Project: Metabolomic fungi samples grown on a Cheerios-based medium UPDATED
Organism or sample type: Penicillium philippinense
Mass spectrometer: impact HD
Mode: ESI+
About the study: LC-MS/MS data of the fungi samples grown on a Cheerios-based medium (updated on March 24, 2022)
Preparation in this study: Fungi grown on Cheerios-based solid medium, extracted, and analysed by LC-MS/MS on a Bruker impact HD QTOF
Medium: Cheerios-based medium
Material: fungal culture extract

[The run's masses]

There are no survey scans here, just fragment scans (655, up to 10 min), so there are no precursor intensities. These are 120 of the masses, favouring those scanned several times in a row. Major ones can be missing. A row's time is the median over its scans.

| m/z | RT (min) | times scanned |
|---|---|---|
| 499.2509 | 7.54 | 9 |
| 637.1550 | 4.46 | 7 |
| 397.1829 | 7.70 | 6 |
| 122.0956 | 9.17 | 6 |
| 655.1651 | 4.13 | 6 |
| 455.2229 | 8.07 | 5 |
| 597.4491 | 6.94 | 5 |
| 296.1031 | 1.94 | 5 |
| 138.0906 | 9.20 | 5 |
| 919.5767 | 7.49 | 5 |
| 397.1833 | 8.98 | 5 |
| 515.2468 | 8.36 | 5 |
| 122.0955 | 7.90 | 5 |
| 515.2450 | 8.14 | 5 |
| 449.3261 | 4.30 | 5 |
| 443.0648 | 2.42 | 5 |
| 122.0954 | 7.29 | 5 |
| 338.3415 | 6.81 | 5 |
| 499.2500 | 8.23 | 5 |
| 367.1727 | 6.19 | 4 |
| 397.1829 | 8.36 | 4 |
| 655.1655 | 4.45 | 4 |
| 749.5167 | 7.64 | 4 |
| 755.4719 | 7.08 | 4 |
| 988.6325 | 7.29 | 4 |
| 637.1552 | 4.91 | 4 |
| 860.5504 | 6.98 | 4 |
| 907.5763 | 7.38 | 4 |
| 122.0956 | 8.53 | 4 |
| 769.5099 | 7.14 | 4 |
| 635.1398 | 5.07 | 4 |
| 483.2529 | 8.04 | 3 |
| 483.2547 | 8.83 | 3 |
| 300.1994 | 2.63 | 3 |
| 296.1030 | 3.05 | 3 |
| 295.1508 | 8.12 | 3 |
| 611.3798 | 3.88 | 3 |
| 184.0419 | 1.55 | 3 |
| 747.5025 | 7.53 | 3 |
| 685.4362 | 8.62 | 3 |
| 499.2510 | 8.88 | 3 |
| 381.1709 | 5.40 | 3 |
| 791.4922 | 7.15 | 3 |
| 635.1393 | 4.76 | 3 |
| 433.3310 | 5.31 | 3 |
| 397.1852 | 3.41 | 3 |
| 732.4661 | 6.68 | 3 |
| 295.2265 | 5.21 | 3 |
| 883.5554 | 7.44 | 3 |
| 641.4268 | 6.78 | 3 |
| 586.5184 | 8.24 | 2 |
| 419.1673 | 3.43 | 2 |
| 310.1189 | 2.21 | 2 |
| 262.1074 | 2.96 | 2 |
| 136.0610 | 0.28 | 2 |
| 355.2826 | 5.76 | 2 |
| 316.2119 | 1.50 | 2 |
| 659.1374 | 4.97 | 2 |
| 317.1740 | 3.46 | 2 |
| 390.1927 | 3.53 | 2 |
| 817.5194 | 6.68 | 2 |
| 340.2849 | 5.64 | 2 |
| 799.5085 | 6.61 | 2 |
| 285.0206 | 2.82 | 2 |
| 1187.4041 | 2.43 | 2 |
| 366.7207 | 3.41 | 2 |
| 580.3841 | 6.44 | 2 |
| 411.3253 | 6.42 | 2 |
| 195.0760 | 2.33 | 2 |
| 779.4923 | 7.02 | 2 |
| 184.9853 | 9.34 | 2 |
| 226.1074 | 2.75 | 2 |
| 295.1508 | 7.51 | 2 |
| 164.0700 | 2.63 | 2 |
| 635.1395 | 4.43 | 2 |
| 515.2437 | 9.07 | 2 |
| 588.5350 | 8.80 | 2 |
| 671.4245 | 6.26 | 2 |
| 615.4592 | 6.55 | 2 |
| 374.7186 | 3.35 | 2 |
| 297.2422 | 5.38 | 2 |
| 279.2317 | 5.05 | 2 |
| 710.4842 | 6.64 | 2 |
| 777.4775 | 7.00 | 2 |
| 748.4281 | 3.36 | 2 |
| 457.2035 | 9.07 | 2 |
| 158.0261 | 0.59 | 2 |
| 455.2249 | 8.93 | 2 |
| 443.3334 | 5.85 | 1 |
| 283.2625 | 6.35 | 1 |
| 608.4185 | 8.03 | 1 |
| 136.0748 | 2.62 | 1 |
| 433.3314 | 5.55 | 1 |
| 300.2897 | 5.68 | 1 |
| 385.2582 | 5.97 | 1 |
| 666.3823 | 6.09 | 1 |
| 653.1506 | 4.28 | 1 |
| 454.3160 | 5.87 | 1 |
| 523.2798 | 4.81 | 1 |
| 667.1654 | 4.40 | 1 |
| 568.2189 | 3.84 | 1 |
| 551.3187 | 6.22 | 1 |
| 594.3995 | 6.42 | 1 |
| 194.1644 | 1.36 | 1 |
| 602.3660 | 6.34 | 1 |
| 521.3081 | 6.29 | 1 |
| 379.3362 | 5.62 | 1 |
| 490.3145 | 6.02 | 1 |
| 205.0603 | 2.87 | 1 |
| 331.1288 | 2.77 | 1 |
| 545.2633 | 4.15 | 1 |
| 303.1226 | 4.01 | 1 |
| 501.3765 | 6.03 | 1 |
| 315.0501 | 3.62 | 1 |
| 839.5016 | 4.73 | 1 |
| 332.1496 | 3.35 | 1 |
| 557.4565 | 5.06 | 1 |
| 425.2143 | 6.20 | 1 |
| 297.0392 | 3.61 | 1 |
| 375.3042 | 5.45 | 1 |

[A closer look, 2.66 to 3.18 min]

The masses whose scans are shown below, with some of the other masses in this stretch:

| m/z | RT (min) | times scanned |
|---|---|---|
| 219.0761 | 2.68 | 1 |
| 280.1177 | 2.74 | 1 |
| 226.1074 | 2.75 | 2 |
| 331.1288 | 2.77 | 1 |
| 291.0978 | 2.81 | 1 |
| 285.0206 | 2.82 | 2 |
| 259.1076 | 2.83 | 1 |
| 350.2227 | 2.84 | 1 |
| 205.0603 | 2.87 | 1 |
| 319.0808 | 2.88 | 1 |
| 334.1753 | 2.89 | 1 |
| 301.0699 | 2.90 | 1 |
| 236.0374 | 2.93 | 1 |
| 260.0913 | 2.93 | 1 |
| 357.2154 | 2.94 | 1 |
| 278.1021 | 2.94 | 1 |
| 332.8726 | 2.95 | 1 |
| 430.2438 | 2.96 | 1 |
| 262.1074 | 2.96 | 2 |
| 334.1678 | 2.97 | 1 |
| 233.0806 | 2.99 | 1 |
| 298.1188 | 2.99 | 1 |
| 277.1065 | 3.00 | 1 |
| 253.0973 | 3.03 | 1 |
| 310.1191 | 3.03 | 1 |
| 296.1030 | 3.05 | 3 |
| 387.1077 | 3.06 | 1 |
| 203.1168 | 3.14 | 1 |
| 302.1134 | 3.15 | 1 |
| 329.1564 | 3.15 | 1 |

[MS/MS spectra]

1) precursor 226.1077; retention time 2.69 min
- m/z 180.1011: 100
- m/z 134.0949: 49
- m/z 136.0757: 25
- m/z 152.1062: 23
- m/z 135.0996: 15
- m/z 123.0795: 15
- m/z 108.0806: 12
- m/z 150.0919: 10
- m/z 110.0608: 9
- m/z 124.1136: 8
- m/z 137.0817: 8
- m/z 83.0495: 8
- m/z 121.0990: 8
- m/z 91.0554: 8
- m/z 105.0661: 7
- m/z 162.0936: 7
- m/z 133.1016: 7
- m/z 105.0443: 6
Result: Likely formula C11H15NO4 ([M+H]+, ion C11H16NO4+). A better scan would help confirm this.
Peak formulas, by exact mass:
180.1011 C10H14NO2+ (loss of CH2O2)
152.1062 C9H14NO+ (loss of C2H2O3)
136.0757 C8H10NO+ (loss of C3H6O3)
134.0949 C9H12N+ (loss of C2H4O4)
123.0795 C8H11O+ (loss of C3H5NO3)
108.0806 C7H10N+ (loss of C4H6O4)
83.0495 C5H7O+ (loss of C6H9NO3)

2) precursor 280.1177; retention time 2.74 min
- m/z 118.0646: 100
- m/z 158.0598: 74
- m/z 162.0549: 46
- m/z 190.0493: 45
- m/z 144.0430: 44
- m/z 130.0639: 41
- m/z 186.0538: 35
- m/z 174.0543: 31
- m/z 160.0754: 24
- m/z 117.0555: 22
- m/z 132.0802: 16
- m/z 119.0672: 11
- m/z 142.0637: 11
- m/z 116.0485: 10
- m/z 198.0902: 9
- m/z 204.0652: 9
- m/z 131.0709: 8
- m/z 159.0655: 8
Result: Tentative composition C14H18NO5+.
Peak formulas, by exact mass:
204.0652 C11H10NO3+ (loss of C3H8O2)
198.0902 C13H12NO+
190.0493 C10H8NO3+ (loss of C4H10O2)
186.0538 C11H8NO2+
174.0543 C10H8NO2+ (loss of C4H10O3)
162.0549 C9H8NO2+ (loss of C5H10O3)
160.0754 C10H10NO+ (loss of C4H8O4)
158.0598 C10H8NO+ (loss of C4H10O4)
144.0430 C9H6NO+ (loss of C5H12O4)
142.0637 C10H8N+ (loss of C4H10O5)
132.0802 C9H10N+ (loss of C5H8O5)
130.0639 C9H8N+ (loss of C5H10O5)
118.0646 C8H8N+ (loss of C6H10O5)
116.0485 C8H6N+ (loss of C6H12O5)

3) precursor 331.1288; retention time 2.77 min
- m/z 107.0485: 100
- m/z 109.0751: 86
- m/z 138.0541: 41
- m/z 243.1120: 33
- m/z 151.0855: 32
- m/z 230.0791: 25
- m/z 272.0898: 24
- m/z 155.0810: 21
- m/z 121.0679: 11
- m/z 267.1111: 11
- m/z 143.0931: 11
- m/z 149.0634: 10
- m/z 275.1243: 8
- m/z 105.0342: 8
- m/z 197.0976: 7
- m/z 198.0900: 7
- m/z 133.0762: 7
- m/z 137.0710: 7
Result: Tentative composition C17H19N2O5+.
Peak formulas, by exact mass:
272.0898 C15H14NO4+ (loss of C2H5NO)
267.1111 C16H15N2O2+ (loss of CH2O2 + H2O)
243.1120 C14H15N2O2+ (loss of C3H4O3)
230.0791 C13H12NO3+ (loss of C4H7NO2)
198.0900 C13H12NO+ (loss of C4H7NO4)
155.0810 C7H11N2O2+ (loss of C10H8O3)
151.0855 C8H11N2O+ (loss of C9H8O4)
138.0541 C7H8NO2+ (loss of C10H11NO3)
137.0710 C7H9N2O+ (loss of C10H10O4)
133.0762 C8H9N2+ (loss of C9H10O5)
109.0751 C6H9N2+
107.0485 C7H7O+

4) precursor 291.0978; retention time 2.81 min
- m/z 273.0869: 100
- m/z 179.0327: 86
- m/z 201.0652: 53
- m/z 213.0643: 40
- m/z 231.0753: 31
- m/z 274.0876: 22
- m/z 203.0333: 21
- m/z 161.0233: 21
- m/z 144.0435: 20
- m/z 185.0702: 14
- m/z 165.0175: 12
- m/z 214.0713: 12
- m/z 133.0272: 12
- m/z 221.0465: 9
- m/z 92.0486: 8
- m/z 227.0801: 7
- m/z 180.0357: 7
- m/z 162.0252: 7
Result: Tentative composition C14H15N2O5+.
Peak formulas, by exact mass:
231.0753 C12H11N2O3+ (loss of C2H4O2)
227.0801 C13H11N2O2+ (loss of CH2O2 + H2O)
214.0713 C12H10N2O2+•
213.0643 C12H9N2O2+ (loss of C2H6O3)
203.0333 C11H7O4+ (loss of C3H8N2O)
201.0652 C11H9N2O2+ (loss of C3H6O3)
185.0702 C11H9N2O+ (loss of C3H6O4)
179.0327 C9H7O4+ (loss of C5H8N2O)
165.0175 C8H5O4+ (loss of C6H10N2O)
161.0233 C9H5O3+ (loss of C5H10N2O2)
144.0435 C9H6NO+ (loss of C5H9NO4)
133.0272 C8H5O2+ (loss of C6H10N2O3)
92.0486 C6H6N+ (loss of C8H9NO5)

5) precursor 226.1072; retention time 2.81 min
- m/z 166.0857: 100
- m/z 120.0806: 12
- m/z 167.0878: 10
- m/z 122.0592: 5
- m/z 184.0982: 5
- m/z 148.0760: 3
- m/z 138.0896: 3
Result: Likely formula C11H15NO4 ([M+H]+, ion C11H16NO4+).
Peak formulas, by exact mass:
166.0857 C9H12NO2+ (loss of C2H4O2)
122.0592 C7H8NO+ (loss of C4H8O3)
120.0806 C8H10N+ (loss of C3H6O4)

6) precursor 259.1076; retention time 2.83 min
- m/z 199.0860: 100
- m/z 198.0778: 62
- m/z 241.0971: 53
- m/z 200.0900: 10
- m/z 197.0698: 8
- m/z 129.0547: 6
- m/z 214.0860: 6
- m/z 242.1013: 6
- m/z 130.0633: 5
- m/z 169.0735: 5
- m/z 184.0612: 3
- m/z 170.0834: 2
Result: Likely formula C14H14N2O3 ([M+H]+, ion C14H15N2O3+).
Peak formulas, by exact mass:
214.0860 C13H12NO2+ (loss of CH3NO)
199.0860 C12H11N2O+ (loss of C2H4O2)
198.0778 C12H10N2O+•
197.0698 C12H9N2O+ (loss of C2H6O2)
129.0547 C6H9O3+ (loss of C8H6N2)

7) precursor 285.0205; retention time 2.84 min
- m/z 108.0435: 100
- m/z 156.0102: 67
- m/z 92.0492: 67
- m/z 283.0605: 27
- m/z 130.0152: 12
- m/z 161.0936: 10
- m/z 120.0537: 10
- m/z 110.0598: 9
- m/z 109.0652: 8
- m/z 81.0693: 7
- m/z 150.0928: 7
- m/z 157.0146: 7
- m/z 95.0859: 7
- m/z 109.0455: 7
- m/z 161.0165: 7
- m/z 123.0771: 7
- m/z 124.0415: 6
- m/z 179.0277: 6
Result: [M+H]+ of C10H9ClN4O2S. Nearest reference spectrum Sulfachloropyridazine, Nc1ccc(S(=O)(=O)Nc2ccc(Cl)nn2)cc1; the fit is partial, so an isomer is as likely. Class: Benzenoids / Benzene and substituted derivatives.
Peak formulas, by exact mass:
156.0102 C6H6NO2S+ (loss of C4H4ClN3)
130.0152 C4H5ClN3+ (loss of C6H5NO2S)
110.0598 C6H8NO+ (loss of C4H2ClN3OS)
108.0435 C6H6NO+ (loss of C4H4ClN3OS)
92.0492 C6H6N+ (loss of C4H4ClN3O2S)

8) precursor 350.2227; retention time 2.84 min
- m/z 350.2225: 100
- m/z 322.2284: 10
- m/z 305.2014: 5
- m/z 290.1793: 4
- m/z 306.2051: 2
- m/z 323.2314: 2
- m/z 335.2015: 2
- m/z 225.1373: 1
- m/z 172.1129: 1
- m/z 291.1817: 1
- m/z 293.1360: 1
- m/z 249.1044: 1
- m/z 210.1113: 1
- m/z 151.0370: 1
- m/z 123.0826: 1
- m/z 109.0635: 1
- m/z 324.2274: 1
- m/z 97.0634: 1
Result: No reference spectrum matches. No confident formula.

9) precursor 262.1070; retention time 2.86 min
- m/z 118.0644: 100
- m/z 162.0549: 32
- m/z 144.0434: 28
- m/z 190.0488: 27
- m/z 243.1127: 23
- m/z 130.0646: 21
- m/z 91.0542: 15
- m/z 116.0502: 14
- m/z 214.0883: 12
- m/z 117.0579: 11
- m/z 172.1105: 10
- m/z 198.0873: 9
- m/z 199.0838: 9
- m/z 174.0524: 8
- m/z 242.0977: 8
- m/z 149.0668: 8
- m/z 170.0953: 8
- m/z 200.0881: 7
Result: Likely formula C14H15NO4 ([M+H]+, ion C14H16NO4+).
Peak formulas, by exact mass:
190.0488 C10H8NO3+ (loss of C4H8O)
172.1105 C12H14N+ (loss of C2H2O4)
170.0953 C12H12N+ (loss of C2H4O4)
162.0549 C9H8NO2+ (loss of C5H8O2)
144.0434 C9H6NO+ (loss of C5H10O3)
130.0646 C9H8N+ (loss of C5H8O4)
118.0644 C8H8N+ (loss of C6H8O4)
91.0542 C7H7+ (loss of C7H9NO4)

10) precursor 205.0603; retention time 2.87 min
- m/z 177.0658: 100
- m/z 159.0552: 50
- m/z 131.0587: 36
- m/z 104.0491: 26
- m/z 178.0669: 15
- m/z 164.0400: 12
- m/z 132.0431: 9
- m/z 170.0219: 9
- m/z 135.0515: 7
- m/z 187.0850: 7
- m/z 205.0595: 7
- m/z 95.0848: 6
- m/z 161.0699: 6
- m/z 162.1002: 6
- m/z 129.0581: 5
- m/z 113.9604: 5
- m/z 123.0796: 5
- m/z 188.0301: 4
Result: Likely formula C10H8N2O3 ([M+H]+, ion C10H9N2O3+).
Peak formulas, by exact mass:
205.0595 precursor
177.0658 C9H9N2O2+ (loss of CO)
161.0699 C9H9N2O+ (loss of CO2)
159.0552 C9H7N2O+ (loss of CH2O2)
132.0431 C8H6NO+ (loss of C2H3NO2)
131.0587 C8H7N2+ (loss of C2H2O3)
104.0491 C7H6N+ (loss of C3H3NO3)

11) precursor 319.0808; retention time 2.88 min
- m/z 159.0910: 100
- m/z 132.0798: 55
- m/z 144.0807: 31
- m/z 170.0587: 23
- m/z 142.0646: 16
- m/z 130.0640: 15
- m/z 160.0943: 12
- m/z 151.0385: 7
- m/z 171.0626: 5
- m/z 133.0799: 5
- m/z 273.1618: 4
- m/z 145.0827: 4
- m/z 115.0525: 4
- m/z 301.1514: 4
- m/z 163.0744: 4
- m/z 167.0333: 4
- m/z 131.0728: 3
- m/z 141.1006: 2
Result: Composition C16H15O7+; not identified further. A better scan would help confirm this. Much of the strong signal is not assigned to this ion.

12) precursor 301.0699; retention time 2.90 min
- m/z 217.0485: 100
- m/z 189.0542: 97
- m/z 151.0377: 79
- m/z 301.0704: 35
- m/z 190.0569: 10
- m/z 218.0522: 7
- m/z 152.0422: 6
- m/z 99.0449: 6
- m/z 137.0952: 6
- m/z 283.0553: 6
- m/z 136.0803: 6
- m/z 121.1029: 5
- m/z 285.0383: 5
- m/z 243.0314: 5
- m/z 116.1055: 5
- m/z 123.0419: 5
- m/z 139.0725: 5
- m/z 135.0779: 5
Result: Composition C16H13O6+; not identified further.
Peak formulas, by exact mass:
301.0704 precursor
285.0383 C15H9O6+ (loss of CH4)
217.0485 C12H9O4+ (loss of C4H4O2)
189.0542 C11H9O3+ (loss of C5H4O3)
151.0377 C8H7O3+ (loss of C8H6O3)

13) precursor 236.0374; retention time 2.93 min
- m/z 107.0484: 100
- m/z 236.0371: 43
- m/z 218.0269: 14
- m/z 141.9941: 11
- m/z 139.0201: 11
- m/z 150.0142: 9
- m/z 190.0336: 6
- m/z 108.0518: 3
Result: Likely formula C11H9NO3S ([M+H]+, ion C11H10NO3S+).
Peak formulas, by exact mass:
236.0371 precursor
218.0269 C11H8NO2S+ (loss of H2O)
141.9941 C5H4NO2S+ (loss of C6H6O)
139.0201 C7H7OS+ (loss of C4H3NO2)
107.0484 C7H7O+ (loss of C4H3NO2S)

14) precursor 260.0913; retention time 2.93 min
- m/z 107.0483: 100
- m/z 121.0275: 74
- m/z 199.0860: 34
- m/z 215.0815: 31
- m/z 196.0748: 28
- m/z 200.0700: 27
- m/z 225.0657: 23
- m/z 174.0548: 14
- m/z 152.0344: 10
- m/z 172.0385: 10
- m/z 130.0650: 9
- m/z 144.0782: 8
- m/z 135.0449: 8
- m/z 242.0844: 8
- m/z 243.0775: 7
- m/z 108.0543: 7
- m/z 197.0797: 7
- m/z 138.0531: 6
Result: Composition C14H14NO4+; not identified further.
Peak formulas, by exact mass:
200.0700 C12H10NO2+ (loss of C2H4O2)
196.0748 C13H10NO+ (loss of CH2O2 + H2O)
174.0548 C10H8NO2+ (loss of C4H6O2)
172.0385 C10H6NO2+ (loss of C4H8O2)
130.0650 C9H8N+ (loss of C5H6O4)
121.0275 C7H5O2+ (loss of C7H9NO2)
107.0483 C7H7O+ (loss of C7H7NO3)

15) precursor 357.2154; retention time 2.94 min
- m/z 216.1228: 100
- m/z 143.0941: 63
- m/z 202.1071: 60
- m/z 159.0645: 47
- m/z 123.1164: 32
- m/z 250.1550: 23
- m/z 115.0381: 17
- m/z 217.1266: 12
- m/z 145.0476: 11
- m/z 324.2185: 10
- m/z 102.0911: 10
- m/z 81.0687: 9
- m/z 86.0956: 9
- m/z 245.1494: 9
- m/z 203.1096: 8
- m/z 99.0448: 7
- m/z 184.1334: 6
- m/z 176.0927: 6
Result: Probably not a sample metabolite as such: magnesium adduct ion, MgC17H34N2O2Cl+.

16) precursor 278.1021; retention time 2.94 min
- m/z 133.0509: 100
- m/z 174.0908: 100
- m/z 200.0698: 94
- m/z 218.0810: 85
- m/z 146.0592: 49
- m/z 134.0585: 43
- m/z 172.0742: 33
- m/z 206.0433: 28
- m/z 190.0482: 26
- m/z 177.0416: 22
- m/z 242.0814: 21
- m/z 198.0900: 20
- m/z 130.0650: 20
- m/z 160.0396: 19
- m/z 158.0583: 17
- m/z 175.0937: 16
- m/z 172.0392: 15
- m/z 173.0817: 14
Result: Likely formula C14H15NO5 ([M+H]+, ion C14H16NO5+).
Chance of each structure for C14H15NO5 [M+H]+:
Nigrospin A, CC1(C)Oc2ccc3c(C(=O)O)c[nH]c3c2C(O)C1O: 0.38
something else: 0.62
Peak formulas, by exact mass:
218.0810 C12H12NO3+ (loss of C2H4O2)
206.0433 C10H8NO4+ (loss of C4H8O)
200.0698 C12H10NO2+ (loss of C2H6O3)
198.0900 C13H12NO+ (loss of CH4O4)
190.0482 C10H8NO3+ (loss of C4H8O2)
177.0416 C9H7NO3+•
174.0908 C11H12NO+ (loss of C3H4O4)
173.0817 C11H11NO+•
172.0742 C11H10NO+ (loss of C3H6O4)
172.0392 C10H6NO2+ (loss of C4H10O3)
158.0583 C10H8NO+ (loss of C4H8O4)
146.0592 C9H8NO+ (loss of C5H8O4)
134.0585 C8H8NO+ (loss of C6H8O4)
133.0509 C8H7NO+•
130.0650 C9H8N+ (loss of C5H8O5)

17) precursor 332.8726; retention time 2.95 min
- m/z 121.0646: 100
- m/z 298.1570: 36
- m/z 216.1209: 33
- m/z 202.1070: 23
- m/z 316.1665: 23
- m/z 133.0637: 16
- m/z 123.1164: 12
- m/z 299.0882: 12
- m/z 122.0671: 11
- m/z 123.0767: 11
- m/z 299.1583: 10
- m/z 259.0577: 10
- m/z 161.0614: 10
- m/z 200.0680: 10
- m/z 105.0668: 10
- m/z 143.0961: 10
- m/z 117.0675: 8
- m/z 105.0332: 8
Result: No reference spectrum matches. No confident formula. Low-mass fragments fit 123.1164 C9H15+, 121.0646 C8H9O+.

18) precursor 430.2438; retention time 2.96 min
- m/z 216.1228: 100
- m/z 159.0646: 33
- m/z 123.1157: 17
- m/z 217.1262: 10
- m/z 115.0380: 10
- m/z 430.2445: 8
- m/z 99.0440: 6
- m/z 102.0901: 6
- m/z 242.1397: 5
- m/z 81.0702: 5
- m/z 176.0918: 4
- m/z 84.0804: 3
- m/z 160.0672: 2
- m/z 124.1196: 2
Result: [M+H]+ of C21H35NO8, probably COC(=O)CCC(=O)OCCN1C(C)(C)CC(OC(=O)CCC(=O)OC)CC1(C)C. Class: Carboxylic acids and derivatives.
Chance of each structure for C21H35NO8 [M+H]+:
COC(=O)CCC(=O)OCCN1C(C)(C)CC(OC(=O)CCC(=O)OC)CC1(C)C: 0.78
something else: 0.22
Peak formulas, by exact mass:
430.2445 precursor
216.1228 C10H18NO4+
159.0646 C7H11O4+ (*CCOC(=O)CCC(=O)OC)
123.1157 C9H15+
115.0380 C5H7O3+ (*C(=O)CCC(=O)OC)
102.0901 C5H12NO+
99.0440 C5H7O2+
81.0702 C6H9+

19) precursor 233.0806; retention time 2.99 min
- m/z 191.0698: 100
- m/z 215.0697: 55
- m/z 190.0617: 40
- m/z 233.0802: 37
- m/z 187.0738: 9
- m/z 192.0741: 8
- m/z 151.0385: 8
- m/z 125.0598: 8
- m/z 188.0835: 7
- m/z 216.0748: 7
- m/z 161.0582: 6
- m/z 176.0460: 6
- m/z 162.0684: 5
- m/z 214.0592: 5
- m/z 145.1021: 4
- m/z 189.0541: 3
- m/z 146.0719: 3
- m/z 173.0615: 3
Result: Composition C13H13O4+; not identified further.
Peak formulas, by exact mass:
233.0802 precursor
215.0697 C13H11O3+ (loss of H2O)
191.0698 C11H11O3+ (loss of C2H2O)
190.0617 C11H10O3+•
187.0738 C12H11O2+ (loss of CH2O2)
161.0582 C10H9O2+ (loss of C3H4O2)
151.0385 C8H7O3+ (loss of C5H6O)
125.0598 C7H9O2+ (loss of C6H4O2)

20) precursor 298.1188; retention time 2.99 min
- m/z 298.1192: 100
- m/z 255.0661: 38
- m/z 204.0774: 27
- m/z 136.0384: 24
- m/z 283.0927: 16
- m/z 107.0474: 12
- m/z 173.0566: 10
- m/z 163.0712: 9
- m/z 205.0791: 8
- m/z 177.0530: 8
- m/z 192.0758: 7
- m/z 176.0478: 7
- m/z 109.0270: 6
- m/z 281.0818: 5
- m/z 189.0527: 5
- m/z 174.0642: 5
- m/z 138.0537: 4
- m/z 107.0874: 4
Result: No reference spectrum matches. No confident formula.

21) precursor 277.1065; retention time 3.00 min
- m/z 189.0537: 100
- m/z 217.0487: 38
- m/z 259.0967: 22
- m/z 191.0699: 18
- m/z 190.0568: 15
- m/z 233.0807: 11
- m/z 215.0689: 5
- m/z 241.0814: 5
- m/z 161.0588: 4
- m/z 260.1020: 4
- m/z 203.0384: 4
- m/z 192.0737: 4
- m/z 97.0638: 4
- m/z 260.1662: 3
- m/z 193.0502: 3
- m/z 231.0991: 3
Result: Likely formula C15H16O5 ([M+H]+, ion C15H17O5+).
Peak formulas, by exact mass:
233.0807 C13H13O4+ (loss of C2H4O)
217.0487 C12H9O4+ (loss of C3H8O)
215.0689 C13H11O3+ (loss of C2H6O2)
191.0699 C11H11O3+ (loss of C4H6O2)
189.0537 C11H9O3+ (loss of C4H8O2)
161.0588 C10H9O2+ (loss of C5H8O3)

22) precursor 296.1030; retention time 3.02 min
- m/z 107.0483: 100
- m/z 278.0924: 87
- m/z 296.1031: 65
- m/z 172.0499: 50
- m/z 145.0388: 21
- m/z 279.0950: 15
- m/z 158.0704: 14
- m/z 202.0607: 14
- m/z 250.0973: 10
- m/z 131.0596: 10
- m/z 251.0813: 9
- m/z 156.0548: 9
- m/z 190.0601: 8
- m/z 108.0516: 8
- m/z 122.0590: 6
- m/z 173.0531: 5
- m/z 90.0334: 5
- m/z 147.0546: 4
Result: [M+H]+ of C16H13N3O3, probably Penipanoid A, O=C(O)c1ccccc1-n1ncnc1Cc1ccc(O)cc1.
Chance of each structure for C16H13N3O3 [M+H]+:
Penipanoid A, O=C(O)c1ccccc1-n1ncnc1Cc1ccc(O)cc1: 0.73
something else: 0.27
Peak formulas, by exact mass:
296.1031 precursor
251.0813 C15H11N2O2+ (loss of CH3NO)
250.0973 C15H12N3O+ (loss of CH2O2)
202.0607 C10H8N3O2+ (*Cc1ncnn1-c1ccccc1C(=O)O)
190.0601 C9H8N3O2+ (*c1ncnn1-c1ccccc1C(=O)O)
172.0499 C9H6N3O+ (loss of C7H8O2)
158.0704 C9H8N3+ (loss of C7H6O3)
156.0548 C9H6N3+ (loss of C7H8O3)
147.0546 C8H7N2O+ (loss of C8H7NO2)
145.0388 C8H5N2O+ (loss of C8H9NO2)
131.0596 C8H7N2+ (loss of C8H7NO3)
122.0590 C7H8NO+ (loss of C9H6N2O2)
107.0483 C7H7O+ hydroxybenzyl
90.0334 C6H4N+

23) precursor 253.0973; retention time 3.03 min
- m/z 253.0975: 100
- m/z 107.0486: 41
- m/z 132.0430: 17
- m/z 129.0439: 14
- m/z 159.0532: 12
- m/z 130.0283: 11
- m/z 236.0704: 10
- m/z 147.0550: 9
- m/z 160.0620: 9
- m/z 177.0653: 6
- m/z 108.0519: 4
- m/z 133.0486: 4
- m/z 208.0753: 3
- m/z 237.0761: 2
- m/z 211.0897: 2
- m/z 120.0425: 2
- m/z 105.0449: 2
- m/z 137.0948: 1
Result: Tentative: 2-[(4-hydroxyphenyl)methyl]-3,4-dihydroquinazolin-4-one (C15H12N2O2, [M+H]+), O=c1[nH]c(Cc2ccc(O)cc2)nc2ccccc12, or a close isomer. (Organoheterocyclic compounds > Diazanaphthalenes).
Peak formulas, by exact mass:
253.0975 precursor
236.0704 C15H10NO2+ (loss of NH3)
208.0753 C14H10NO+ (loss of CH3NO)
160.0620 C9H8N2O+•
147.0550 C8H7N2O+ (loss of C7H6O)
132.0430 C8H6NO+ (loss of C7H7NO)
129.0439 C8H5N2+ (loss of C7H8O2)
107.0486 C7H7O+ (loss of C8H6N2O)

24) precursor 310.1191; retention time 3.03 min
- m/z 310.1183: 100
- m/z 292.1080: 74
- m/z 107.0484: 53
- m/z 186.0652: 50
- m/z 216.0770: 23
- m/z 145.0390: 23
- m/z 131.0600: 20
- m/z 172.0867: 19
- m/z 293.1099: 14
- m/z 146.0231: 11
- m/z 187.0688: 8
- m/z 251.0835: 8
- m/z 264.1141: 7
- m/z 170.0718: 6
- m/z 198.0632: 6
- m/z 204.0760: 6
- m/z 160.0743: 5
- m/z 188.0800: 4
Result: Likely formula C17H15N3O3 ([M+H]+, ion C17H16N3O3+).
Peak formulas, by exact mass:
310.1183 precursor
216.0770 C13H12O3+•
204.0760 C10H10N3O2+ (loss of C7H6O)
188.0800 C10H10N3O+ (loss of C7H6O2)
186.0652 C10H8N3O+ (loss of C7H8O2)
172.0867 C10H10N3+ (loss of C7H6O3)
160.0743 C10H10NO+ (loss of C7H6N2O2)
145.0390 C8H5N2O+ (loss of C9H11NO2)
131.0600 C8H7N2+ (loss of C9H9NO3)
107.0484 C7H7O+

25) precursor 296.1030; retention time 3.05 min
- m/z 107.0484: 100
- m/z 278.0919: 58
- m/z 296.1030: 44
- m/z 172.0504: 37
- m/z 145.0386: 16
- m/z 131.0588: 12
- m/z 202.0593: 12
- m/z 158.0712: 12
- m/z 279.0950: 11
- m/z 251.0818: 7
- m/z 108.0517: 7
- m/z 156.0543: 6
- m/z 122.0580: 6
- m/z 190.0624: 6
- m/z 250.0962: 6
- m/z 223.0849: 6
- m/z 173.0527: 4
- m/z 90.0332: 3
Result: [M+H]+ of C16H13N3O3, probably Penipanoid A, O=C(O)c1ccccc1-n1ncnc1Cc1ccc(O)cc1.
Chance of each structure for C16H13N3O3 [M+H]+:
Penipanoid A, O=C(O)c1ccccc1-n1ncnc1Cc1ccc(O)cc1: 0.72
something else: 0.28
Peak formulas, by exact mass:
296.1030 precursor
278.0919 C16H12N3O2+ (loss of H2O)
250.0962 C15H12N3O+ (loss of CH2O2)
223.0849 C14H11N2O+ (loss of C2H3NO2)
202.0593 C10H8N3O2+ (*Cc1ncnn1-c1ccccc1C(=O)O)
172.0504 C9H6N3O+ (loss of C7H8O2)
158.0712 C9H8N3+ (loss of C7H6O3)
156.0543 C9H6N3+ (loss of C7H8O3)
145.0386 C8H5N2O+ (loss of C8H9NO2)
131.0588 C8H7N2+ (loss of C8H7NO3)
107.0484 C7H7O+ hydroxybenzyl

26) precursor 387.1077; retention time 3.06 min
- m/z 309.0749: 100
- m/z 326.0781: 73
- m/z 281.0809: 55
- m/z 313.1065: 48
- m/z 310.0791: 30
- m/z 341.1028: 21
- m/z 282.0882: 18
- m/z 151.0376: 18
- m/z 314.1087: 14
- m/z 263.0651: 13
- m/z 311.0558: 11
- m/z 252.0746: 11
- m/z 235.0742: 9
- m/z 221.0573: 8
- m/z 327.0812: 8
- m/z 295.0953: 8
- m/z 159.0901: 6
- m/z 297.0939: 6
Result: Likely formula C20H18O8 ([M+H]+, ion C20H19O8+).
Peak formulas, by exact mass:
326.0781 C18H14O6+•
313.1065 C18H17O5+ (loss of C2H2O3)
309.0749 C18H13O5+ (loss of C2H6O3)
295.0953 C18H15O4+ (loss of C2H4O4)
282.0882 C17H14O4+•
235.0742 C16H11O2+ (loss of C4H8O6)
221.0573 C15H9O2+ (loss of C5H10O6)
151.0376 C8H7O3+

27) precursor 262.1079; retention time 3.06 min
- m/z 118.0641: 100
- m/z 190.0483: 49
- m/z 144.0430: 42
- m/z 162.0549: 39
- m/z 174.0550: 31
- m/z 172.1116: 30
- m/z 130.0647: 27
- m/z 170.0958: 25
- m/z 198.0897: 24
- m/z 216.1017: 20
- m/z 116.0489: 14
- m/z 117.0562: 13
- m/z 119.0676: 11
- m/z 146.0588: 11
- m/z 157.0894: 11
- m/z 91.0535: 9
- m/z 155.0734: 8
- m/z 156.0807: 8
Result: Likely formula C14H15NO4 ([M+H]+, ion C14H16NO4+).
Peak formulas, by exact mass:
216.1017 C13H14NO2+ (loss of CH2O2)
198.0897 C13H12NO+ (loss of CH2O2 + H2O)
190.0483 C10H8NO3+ (loss of C4H8O)
172.1116 C12H14N+ (loss of C2H2O4)
170.0958 C12H12N+ (loss of C2H4O4)
162.0549 C9H8NO2+ (loss of C5H8O2)
156.0807 C11H10N+ (loss of C3H6O4)
146.0588 C9H8NO+ (loss of C5H8O3)
144.0430 C9H6NO+ (loss of C5H10O3)
130.0647 C9H8N+ (loss of C5H8O4)
118.0641 C8H8N+ (loss of C6H8O4)
117.0562 C8H7N+•
116.0489 C8H6N+ (loss of C6H10O4)
91.0535 C7H7+ (loss of C7H9NO4)

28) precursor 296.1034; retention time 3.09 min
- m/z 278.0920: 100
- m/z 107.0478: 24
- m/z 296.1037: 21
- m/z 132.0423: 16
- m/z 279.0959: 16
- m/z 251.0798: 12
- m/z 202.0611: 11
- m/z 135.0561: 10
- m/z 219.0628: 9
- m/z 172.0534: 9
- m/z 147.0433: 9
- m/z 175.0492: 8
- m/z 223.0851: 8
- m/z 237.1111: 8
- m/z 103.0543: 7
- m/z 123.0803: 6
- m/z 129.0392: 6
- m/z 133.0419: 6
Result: Likely formula C16H13N3O3 ([M+H]+, ion C16H14N3O3+).
Chance of each structure for C16H13N3O3 [M+H]+:
Penipanoid A, O=C(O)c1ccccc1-n1ncnc1Cc1ccc(O)cc1: 0.39
O=C(O)c1ccccc1-n1ncnc1C(O)c1ccccc1 (in silico): 0.04
something else: 0.57
Peak formulas, by exact mass:
296.1037 precursor
278.0920 C16H12N3O2+ (loss of H2O)
251.0798 C15H11N2O2+ (loss of CH3NO)
223.0851 C14H11N2O+ (loss of C2H3NO2)
202.0611 C12H10O3+•
175.0492 C9H7N2O2+ (loss of C7H7NO)
147.0433 C9H7O2+ (loss of C7H7N3O)
107.0478 C7H7O+ (loss of C9H7N3O2)
103.0543 C8H7+ (loss of C8H7N3O3)

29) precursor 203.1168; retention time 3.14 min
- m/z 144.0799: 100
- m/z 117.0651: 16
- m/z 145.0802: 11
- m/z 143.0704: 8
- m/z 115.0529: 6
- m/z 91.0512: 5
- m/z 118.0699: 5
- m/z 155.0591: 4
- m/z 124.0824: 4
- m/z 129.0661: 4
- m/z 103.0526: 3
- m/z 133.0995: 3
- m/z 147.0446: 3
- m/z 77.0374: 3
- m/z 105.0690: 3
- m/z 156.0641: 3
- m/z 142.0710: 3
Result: Tentative composition C12H15N2O+. May be an in-source fragment.
Peak formulas, by exact mass:
155.0591 C10H7N2+
144.0799 C10H10N+ (loss of C2H5NO)
115.0529 C9H7+ (loss of C3H8N2O)

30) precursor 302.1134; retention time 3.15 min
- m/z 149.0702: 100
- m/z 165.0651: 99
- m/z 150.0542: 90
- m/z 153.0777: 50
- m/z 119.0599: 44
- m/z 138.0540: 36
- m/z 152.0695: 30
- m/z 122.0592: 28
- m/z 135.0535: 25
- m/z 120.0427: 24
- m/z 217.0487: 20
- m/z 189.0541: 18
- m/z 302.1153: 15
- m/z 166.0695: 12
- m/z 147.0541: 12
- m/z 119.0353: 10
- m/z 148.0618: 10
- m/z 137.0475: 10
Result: [M+H]+ of C15H15N3O4; a weak lead is Cc1ncc(CO)c(C=NNc2ccc(C(=O)O)cc2)c1O or something close to it. Class: Pyridines and derivatives.
Chance of each structure for C15H15N3O4 [M+H]+:
Cc1ncc(CO)c(C=NNc2ccc(C(=O)O)cc2)c1O: 0.33
Cc1ncc(CO)c(C=NN=Cc2ccc(O)c(O)c2)c1O: 0.10
Cc1ncc(CO)c(C=NNC(=O)c2ccc(O)cc2)c1O: 0.08
something else: 0.49
Peak formulas, by exact mass:
302.1153 precursor
217.0487 C12H9O4+ (loss of C3H7N3)
189.0541 C11H9O3+ (loss of C4H7N3O)
165.0651 C8H9N2O2+ (loss of C7H7NO2)
153.0777 C8H11NO2+•
152.0695 C8H10NO2+ (loss of C7H6N2O2)
150.0542 C8H8NO2+ (loss of C7H8N2O2)
149.0702 C8H9N2O+ (loss of C7H7NO3)
147.0541 C8H7N2O+ (loss of C7H9NO3)
138.0540 C7H8NO2+ (loss of C8H8N2O2)
135.0535 C7H7N2O+ (loss of C8H9NO3)
122.0592 C7H8NO+ (loss of C8H8N2O3)
120.0427 C7H6NO+ (loss of C8H10N2O3)
119.0599 C7H7N2+ (loss of C8H9NO4)

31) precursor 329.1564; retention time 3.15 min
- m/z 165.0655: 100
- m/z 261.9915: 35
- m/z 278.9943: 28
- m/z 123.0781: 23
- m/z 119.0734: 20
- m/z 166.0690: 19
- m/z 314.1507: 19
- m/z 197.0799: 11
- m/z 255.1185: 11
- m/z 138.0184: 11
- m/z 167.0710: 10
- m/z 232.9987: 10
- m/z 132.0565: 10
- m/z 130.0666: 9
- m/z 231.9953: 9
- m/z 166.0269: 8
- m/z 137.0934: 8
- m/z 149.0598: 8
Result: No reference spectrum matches. No confident formula.

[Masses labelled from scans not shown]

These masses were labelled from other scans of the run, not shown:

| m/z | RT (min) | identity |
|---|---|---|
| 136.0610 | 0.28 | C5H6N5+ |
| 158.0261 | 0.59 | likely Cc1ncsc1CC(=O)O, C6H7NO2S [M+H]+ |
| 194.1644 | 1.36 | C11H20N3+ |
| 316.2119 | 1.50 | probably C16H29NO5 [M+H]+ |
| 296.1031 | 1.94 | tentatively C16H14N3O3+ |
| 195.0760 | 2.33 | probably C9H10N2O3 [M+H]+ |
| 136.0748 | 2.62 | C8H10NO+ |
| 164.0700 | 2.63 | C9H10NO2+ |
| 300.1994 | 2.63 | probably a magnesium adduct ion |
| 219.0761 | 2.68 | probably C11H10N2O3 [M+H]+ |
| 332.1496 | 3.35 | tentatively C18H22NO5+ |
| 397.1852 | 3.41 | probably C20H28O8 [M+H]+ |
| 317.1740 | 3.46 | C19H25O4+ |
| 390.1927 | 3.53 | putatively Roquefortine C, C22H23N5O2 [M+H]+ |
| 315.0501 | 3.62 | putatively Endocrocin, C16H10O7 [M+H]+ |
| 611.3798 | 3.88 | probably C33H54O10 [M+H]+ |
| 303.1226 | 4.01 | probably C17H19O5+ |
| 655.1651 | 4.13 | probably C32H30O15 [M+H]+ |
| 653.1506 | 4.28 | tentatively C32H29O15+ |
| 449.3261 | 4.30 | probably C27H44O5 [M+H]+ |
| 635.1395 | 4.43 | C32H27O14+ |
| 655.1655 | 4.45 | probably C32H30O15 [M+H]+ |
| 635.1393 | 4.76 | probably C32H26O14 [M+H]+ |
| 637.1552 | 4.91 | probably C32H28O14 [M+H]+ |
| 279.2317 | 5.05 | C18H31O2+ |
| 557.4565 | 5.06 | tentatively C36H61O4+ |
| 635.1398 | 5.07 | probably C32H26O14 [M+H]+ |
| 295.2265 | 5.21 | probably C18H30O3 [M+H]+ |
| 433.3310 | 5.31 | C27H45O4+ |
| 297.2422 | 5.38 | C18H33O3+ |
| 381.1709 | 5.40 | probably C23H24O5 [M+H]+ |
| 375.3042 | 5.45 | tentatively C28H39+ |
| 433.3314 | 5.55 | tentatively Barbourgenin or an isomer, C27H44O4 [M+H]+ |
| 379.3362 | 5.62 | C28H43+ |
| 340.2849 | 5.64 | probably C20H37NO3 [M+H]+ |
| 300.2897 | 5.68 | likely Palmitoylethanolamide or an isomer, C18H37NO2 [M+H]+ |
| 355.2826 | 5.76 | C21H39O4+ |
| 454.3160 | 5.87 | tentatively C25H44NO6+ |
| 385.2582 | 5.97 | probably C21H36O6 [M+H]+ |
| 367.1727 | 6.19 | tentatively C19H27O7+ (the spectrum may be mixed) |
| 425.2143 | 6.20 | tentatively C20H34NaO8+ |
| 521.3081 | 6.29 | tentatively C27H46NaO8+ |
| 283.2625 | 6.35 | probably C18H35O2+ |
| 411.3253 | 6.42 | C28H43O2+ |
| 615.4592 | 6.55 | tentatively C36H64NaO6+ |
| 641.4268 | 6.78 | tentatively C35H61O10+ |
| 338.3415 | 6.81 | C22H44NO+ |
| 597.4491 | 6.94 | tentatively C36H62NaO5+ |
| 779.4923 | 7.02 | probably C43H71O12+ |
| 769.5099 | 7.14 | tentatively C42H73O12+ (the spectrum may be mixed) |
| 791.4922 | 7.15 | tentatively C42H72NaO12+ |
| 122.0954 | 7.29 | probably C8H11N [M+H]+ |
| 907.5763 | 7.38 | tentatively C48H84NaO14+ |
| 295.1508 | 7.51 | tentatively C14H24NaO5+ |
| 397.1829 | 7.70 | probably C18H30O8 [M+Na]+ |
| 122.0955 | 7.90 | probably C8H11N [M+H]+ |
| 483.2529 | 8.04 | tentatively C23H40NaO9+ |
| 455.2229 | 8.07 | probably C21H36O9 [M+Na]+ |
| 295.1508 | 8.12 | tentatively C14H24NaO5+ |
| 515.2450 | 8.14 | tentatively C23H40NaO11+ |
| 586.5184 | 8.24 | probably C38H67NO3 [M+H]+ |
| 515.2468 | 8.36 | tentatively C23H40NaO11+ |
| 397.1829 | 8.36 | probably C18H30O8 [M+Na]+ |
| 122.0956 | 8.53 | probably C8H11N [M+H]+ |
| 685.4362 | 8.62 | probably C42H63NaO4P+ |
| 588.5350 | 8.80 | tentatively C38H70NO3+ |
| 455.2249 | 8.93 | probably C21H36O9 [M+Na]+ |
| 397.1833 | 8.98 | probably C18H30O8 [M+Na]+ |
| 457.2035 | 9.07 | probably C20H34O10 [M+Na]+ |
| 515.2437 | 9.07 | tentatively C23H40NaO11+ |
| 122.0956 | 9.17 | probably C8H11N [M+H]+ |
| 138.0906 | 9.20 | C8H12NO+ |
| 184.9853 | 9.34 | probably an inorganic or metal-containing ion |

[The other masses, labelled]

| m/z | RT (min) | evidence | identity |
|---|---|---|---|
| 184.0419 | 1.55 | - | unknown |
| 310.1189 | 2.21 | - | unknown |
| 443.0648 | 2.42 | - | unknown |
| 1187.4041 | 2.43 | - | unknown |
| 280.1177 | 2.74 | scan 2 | tentatively C14H18NO5+ |
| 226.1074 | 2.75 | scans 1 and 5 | probably C11H15NO4 [M+H]+ |
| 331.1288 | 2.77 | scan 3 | tentatively C17H19N2O5+ |
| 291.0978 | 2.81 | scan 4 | tentatively C14H15N2O5+ |
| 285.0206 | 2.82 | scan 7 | tentatively Sulfachloropyridazine or an isomer, C10H9ClN4O2S [M+H]+, often an added standard |
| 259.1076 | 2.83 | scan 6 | probably C14H14N2O3 [M+H]+ |
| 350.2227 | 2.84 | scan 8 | unknown |
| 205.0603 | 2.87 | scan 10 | probably C10H8N2O3 [M+H]+ |
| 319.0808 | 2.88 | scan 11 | probably C16H15O7+ (the spectrum may be mixed) |
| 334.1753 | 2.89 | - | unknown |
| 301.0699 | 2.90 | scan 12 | C16H13O6+ |
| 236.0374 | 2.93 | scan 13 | probably C11H9NO3S [M+H]+ |
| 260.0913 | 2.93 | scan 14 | C14H14NO4+ |
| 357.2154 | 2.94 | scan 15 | probably a magnesium adduct ion |
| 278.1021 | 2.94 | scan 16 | probably C14H15NO5 [M+H]+ |
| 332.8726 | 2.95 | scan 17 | unknown |
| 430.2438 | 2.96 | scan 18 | likely COC(=O)CCC(=O)OCCN1C(C)(C)CC(OC(=O)CCC(=O)OC)CC1(C)C, C21H35NO8 [M+H]+, usually a lab contaminant |
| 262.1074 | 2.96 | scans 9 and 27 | probably C14H15NO4 [M+H]+ |
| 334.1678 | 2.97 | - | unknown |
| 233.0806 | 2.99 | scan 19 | C13H13O4+ |
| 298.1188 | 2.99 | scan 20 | unknown |
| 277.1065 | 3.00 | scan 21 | probably C15H16O5 [M+H]+ |
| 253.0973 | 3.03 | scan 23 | tentatively 2-[(4-hydroxyphenyl)methyl]-3,4-dihydroquinazolin-4-one or an isomer, C15H12N2O2 [M+H]+ |
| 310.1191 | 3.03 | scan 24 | probably C17H15N3O3 [M+H]+ |
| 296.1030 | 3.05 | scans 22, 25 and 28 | likely Penipanoid A, C16H13N3O3 [M+H]+ |
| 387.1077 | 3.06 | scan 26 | probably C20H18O8 [M+H]+ |
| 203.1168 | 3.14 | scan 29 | tentatively C12H15N2O+ |
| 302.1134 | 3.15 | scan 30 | tentatively Cc1ncc(CO)c(C=NNc2ccc(C(=O)O)cc2)c1O or an isomer, C15H15N3O4 [M+H]+ |
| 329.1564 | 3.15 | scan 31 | unknown |
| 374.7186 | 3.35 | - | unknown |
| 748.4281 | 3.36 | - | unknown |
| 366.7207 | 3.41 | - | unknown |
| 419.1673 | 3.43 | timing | probably [M+Na]+ of the molecule that gives 397.1852 (C20H28O8) |
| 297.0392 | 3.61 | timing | probably [M+H-H2O]+ of the molecule that gives 315.0501 (putatively Endocrocin) |
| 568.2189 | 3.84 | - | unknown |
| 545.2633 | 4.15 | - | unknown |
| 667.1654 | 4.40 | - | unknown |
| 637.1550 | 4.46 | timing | probably [M+H-H2O]+ of the molecule that gives 655.1655 (C32H30O15) |
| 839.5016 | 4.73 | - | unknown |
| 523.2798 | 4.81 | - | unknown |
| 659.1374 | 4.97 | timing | probably [M+Na]+ of the molecule that gives 637.1552 (C32H28O14) |
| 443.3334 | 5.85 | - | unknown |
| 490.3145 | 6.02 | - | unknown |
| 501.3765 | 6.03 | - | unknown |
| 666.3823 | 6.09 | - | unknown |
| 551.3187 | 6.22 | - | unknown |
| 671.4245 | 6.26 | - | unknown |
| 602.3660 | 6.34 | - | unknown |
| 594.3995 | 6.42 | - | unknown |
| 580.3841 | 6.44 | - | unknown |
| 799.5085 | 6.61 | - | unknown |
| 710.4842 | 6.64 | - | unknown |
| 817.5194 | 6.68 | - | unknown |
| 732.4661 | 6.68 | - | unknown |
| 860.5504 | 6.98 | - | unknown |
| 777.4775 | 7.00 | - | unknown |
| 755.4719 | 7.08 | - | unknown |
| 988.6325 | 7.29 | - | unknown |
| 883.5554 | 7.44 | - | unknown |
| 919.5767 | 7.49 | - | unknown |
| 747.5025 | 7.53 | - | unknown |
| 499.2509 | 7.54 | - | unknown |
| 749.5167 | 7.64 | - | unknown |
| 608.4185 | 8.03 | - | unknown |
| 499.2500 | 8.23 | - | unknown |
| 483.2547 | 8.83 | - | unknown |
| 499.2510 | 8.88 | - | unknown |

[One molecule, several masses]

- At 3.41 min, 2 masses probably come from one molecule, C20H28O8: 397.1852 [M+H]+ and 419.1673 [M+Na]+.
- At 3.62 min, 2 masses probably come from one molecule, putatively Endocrocin (C16H10O7): 315.0501 [M+H]+ and 297.0392 [M+H-H2O]+.
- At 4.45 min, 2 masses probably come from one molecule, C32H30O15: 655.1655 [M+H]+ and 637.1550 [M+H-H2O]+.
- At 4.91 min, 2 masses probably come from one molecule, C32H28O14: 637.1552 [M+H]+ and 659.1374 [M+Na]+.